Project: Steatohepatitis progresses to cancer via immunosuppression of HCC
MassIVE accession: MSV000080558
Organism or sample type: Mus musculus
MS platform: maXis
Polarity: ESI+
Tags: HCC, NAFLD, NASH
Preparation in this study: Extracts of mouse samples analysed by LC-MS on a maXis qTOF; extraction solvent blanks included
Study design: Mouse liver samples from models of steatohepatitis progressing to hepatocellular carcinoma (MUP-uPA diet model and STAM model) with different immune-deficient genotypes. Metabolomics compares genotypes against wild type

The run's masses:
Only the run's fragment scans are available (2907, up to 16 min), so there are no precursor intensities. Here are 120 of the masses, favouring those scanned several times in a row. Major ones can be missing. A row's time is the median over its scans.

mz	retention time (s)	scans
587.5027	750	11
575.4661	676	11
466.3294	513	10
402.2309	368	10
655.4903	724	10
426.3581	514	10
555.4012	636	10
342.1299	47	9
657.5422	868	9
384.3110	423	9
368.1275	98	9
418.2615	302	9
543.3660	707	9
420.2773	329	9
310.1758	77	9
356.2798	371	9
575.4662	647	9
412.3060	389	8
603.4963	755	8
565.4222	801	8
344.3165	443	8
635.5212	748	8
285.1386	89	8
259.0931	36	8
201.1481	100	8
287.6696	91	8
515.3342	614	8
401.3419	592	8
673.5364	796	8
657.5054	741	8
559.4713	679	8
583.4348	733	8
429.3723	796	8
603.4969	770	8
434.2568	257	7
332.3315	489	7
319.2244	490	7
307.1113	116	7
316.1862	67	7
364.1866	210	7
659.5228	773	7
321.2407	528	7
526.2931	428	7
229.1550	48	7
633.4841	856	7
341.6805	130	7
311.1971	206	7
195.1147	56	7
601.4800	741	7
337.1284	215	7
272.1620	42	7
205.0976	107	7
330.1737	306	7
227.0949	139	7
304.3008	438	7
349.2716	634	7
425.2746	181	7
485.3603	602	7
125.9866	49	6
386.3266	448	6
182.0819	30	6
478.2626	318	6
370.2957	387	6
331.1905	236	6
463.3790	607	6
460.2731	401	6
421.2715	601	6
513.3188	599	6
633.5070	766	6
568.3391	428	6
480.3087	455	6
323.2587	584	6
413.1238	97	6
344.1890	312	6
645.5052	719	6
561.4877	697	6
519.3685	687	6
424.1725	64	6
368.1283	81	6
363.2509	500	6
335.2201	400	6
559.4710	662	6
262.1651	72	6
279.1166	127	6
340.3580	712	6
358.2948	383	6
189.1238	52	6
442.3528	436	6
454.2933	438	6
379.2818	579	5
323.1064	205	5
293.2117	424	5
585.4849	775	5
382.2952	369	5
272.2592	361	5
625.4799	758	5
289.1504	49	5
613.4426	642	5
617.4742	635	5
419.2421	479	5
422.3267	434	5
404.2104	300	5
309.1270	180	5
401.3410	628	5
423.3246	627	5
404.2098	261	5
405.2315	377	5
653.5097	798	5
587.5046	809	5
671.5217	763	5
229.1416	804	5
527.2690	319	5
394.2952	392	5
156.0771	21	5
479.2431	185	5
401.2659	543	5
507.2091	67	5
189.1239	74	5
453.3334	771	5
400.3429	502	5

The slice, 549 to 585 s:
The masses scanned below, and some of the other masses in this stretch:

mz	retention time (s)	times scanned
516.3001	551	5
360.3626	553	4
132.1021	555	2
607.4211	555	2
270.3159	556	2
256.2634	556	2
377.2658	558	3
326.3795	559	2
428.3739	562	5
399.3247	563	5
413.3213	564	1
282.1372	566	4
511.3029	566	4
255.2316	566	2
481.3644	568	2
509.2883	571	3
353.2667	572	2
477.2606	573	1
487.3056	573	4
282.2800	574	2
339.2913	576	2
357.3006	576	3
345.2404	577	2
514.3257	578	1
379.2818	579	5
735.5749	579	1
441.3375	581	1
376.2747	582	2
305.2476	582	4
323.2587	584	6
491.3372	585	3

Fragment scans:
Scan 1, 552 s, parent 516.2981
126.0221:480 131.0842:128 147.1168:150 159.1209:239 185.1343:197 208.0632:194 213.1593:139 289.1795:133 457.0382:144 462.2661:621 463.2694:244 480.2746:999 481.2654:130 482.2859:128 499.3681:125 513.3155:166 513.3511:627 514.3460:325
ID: The ion is C26H46NO7S+. Estimated probability 0.97.
Fragment ions:
- 481.2654: C26H41O6S+ (loss of H2O + NH3)
- 480.2746: C26H42NO5S+ (loss of 2 H2O)
- 462.2661: C26H40NO4S+ (loss of 3 H2O)
- 289.1795: C18H25O3+
- 208.0632: C7H14NO4S+
- 159.1209: C9H19S+
- 147.1168: C11H15+
- 131.0842: C10H11+
- 126.0221: C2H8NO3S+

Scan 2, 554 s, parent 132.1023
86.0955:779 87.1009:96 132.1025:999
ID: C6H14NO2+; most likely C6H13NO2 as [M+H]+. No structure assigned. Estimated probability 0.95.
Fragment ions:
- 132.1025: precursor
- 86.0955: C5H12N+ (loss of CH2O2)

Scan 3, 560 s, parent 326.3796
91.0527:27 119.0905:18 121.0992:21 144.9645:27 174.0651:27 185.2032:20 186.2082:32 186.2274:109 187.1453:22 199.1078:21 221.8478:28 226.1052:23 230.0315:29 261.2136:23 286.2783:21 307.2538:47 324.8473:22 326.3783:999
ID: Tentative composition C22H48N+. A better scan would help confirm this.

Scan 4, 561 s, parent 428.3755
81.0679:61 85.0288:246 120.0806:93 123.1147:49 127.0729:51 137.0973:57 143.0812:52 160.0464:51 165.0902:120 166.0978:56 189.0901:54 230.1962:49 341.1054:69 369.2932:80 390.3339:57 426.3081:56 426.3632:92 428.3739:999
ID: The ion is C25H50NO4+. A better scan would help confirm this.

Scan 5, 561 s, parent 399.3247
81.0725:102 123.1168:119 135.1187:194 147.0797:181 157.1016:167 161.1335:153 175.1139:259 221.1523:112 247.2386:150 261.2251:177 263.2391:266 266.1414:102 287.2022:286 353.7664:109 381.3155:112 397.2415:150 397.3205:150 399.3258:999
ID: Tentative composition C27H43O2+.

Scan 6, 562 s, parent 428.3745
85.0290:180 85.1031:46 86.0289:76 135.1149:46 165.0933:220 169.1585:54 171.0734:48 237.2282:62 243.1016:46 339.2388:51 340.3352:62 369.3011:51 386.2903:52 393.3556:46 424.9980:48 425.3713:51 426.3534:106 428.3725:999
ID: Tentative composition C25H50NO4+.

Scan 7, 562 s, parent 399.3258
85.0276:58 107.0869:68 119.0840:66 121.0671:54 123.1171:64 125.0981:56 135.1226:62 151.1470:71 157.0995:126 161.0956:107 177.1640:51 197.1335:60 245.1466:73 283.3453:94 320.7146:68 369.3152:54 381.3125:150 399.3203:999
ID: Formula candidates: C27H43O2+, score 0.85; C22H43N2O4+, score 0.11. Assuming C27H43O2+: fragment formulas: 381.3125 C27H41O+, 369.3152 C26H41O+, 197.1335 C15H17+, 177.1640 C13H21+, 161.0956 C11H13O+, 157.0995 C12H13+, 151.1470 C11H19+, 123.1171 C9H15+, 119.0840 C9H11+, 107.0869 C8H11+, 85.0276 C4H5O2+. Precursor loses H2O to 381.3125, CH2O to 369.3152.

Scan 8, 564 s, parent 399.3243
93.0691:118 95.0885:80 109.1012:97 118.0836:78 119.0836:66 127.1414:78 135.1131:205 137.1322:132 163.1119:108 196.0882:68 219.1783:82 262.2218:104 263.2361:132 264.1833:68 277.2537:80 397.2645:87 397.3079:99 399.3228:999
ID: Tentative composition C27H43O2+. A better scan would help confirm this.

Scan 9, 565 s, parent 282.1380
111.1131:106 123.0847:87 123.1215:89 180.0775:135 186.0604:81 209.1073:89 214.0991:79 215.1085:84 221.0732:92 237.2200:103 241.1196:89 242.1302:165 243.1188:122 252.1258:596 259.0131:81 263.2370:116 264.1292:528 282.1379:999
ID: Precursor loses H2O to 264.1292, CH2O to 252.1258.

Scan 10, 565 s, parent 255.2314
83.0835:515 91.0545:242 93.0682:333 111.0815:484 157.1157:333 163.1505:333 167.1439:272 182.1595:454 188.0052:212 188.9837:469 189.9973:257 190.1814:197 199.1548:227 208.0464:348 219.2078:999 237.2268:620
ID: The ion is C16H31O2+. A better scan would help confirm this. Much of the strong signal is not assigned to this ion.

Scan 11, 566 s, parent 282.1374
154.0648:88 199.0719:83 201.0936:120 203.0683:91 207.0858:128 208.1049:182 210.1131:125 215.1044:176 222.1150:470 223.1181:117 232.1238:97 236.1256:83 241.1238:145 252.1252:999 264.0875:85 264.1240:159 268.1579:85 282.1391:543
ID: Precursor loses CH2O to 252.1252, C2H4O2 to 222.1150.

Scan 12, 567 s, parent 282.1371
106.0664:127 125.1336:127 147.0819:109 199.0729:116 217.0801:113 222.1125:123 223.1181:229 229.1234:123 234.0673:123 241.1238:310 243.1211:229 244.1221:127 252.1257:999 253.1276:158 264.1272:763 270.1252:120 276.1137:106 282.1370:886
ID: Formula candidates: C14H21ClN3O+, score 0.43. Precursor loses H2O to 264.1272, CH2O to 252.1257. Small ions: 125.1336 C9H17+.

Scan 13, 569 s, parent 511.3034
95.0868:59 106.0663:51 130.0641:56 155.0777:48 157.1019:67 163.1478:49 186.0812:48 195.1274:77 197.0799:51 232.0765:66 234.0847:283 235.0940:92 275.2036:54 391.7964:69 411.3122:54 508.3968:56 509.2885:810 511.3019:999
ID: Small ions: 95.0868 C7H11+.

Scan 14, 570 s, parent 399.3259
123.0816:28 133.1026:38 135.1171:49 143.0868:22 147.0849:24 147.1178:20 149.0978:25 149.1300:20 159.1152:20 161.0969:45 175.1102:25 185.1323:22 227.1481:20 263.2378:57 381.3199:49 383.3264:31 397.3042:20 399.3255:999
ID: Small ions: 135.1171 C10H15+.

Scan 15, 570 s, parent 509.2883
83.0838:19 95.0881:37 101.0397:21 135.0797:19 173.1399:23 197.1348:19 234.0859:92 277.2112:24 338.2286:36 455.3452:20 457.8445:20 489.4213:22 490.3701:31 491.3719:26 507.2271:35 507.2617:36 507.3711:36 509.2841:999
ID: Tentative composition C29H42NaO6+. A better scan would help confirm this.

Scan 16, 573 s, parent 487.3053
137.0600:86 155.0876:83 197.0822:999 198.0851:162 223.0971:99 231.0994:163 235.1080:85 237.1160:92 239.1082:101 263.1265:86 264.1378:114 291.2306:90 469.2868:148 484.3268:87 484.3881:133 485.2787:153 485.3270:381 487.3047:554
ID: Tentative composition C29H43O6+. Estimated probability 0.68.
Fragment ions:
- 487.3047: precursor
- 291.2306: C19H31O2+
- 263.1265: C15H19O4+
- 239.1082: C16H15O2+
- 231.0994: C14H15O3+
- 223.0971: C12H15O4+
- 197.0822: C10H13O4+
- 137.0600: C8H9O2+

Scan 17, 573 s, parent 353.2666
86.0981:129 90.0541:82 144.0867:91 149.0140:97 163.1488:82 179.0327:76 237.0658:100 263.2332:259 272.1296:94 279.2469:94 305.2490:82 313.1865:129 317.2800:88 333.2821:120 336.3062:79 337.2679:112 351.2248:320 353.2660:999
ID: Small ions: 163.1488 C12H19+, 90.0541 C3H8NO2+.

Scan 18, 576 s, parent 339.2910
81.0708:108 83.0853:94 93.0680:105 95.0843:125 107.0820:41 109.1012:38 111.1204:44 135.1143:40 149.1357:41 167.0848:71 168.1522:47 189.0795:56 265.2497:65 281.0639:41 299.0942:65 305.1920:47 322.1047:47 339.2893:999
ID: Tentative composition C21H39O3+.

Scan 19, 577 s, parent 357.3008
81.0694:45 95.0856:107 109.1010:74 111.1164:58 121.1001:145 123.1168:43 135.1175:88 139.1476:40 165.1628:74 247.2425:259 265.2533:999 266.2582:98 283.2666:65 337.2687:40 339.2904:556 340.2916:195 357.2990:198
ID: Level 3: C21H40O4 | [M+H]+ | MG 18:1 or isomer.
Fragment ions:
- 357.2990: precursor
- 339.2904: C21H39O3+ (loss of H2O)
- 265.2533: C18H33O+ (loss of C3H8O3)
- 247.2425: C18H31+
- 165.1628: C12H21+
- 135.1175: C10H15+
- 123.1168: C9H15+
- 121.1001: C9H13+
- 111.1164: C8H15+
- 109.1010: C8H13+
- 95.0856: C7H11+
- 81.0694: C6H9+

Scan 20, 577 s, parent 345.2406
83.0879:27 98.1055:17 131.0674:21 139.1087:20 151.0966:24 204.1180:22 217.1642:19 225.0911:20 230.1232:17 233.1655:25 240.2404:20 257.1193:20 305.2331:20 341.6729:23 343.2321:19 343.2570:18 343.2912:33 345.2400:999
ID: Tentative composition C20H34NaO3+. Another ion of the same compound would help confirm this.

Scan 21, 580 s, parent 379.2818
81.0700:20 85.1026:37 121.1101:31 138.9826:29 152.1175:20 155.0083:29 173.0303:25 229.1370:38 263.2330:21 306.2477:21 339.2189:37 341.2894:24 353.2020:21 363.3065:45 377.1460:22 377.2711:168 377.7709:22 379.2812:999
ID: Elutes with scan 19, and together they fit one molecule, C21H40O4, as [M+H]+ there and [M+Na]+ here. The ion is then C21H40NaO4+.

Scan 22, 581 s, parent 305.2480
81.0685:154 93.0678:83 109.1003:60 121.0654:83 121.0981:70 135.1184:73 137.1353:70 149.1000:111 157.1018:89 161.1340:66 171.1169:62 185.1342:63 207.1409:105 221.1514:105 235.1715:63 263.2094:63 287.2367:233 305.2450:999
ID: The ion is C20H33O2+. Estimated probability 1.00.
Fragment ions:
- 305.2450: precursor
- 287.2367: C20H31O+ (loss of H2O)
- 235.1715: C15H23O2+ (loss of C5H10)
- 221.1514: C14H21O2+ (loss of C6H12)
- 161.1340: C12H17+
- 157.1018: C12H13+
- 135.1184: C10H15+
- 121.0654: C8H9O+
- 109.1003: C8H13+
- 81.0685: C6H9+

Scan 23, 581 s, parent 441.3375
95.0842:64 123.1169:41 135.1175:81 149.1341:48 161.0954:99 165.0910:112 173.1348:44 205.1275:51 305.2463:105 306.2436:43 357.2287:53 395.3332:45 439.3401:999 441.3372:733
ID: Tentative composition C29H45O3+. Another ion of the same compound would help confirm this.

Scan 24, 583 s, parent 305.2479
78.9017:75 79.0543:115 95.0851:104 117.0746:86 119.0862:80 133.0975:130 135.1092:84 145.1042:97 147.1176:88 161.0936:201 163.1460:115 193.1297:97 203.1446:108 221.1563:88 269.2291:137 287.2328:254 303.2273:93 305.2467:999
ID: Tentative composition C20H33O2+.

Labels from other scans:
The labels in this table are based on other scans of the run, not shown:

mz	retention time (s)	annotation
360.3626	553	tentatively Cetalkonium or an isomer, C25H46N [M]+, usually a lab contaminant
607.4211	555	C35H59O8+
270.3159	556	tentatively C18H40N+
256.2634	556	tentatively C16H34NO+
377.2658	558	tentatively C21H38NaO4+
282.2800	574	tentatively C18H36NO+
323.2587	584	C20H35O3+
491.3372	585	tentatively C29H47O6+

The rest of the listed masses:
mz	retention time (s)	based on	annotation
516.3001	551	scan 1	C26H46NO7S+
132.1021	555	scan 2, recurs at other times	probably C6H13NO2 [M+H]+ (perhaps background, or a peak's tail)
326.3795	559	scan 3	tentatively C22H48N+
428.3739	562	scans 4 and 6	probably C25H50NO4+
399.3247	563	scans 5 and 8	tentatively C27H43O2+
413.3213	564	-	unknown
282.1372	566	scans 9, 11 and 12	unknown
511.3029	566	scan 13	unknown
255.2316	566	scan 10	probably C16H31O2+ (the spectrum may be mixed)
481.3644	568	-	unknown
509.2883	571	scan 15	tentatively C29H42NaO6+
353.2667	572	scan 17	unknown
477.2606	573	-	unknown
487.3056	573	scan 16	tentatively C29H43O6+
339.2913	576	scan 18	tentatively C21H39O3+
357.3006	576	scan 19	tentatively MG 18:1 or an isomer, C21H40O4 [M+H]+
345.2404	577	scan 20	tentatively C20H34NaO3+
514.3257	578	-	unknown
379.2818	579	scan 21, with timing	probably [M+Na]+ of the molecule that gives 357.3006 (tentatively MG 18:1 or an isomer)
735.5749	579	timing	probably [2M+Na]+ of the molecule that gives 357.3006 (tentatively MG 18:1 or an isomer)
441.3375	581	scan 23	tentatively C29H45O3+
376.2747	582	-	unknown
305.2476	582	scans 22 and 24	C20H33O2+

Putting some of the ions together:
- At 576 s, 3 masses probably come from one molecule, tentatively MG 18:1 or an isomer (C21H40O4): 357.3006 [M+H]+, 379.2818 [M+Na]+ and 735.5749 [2M+Na]+.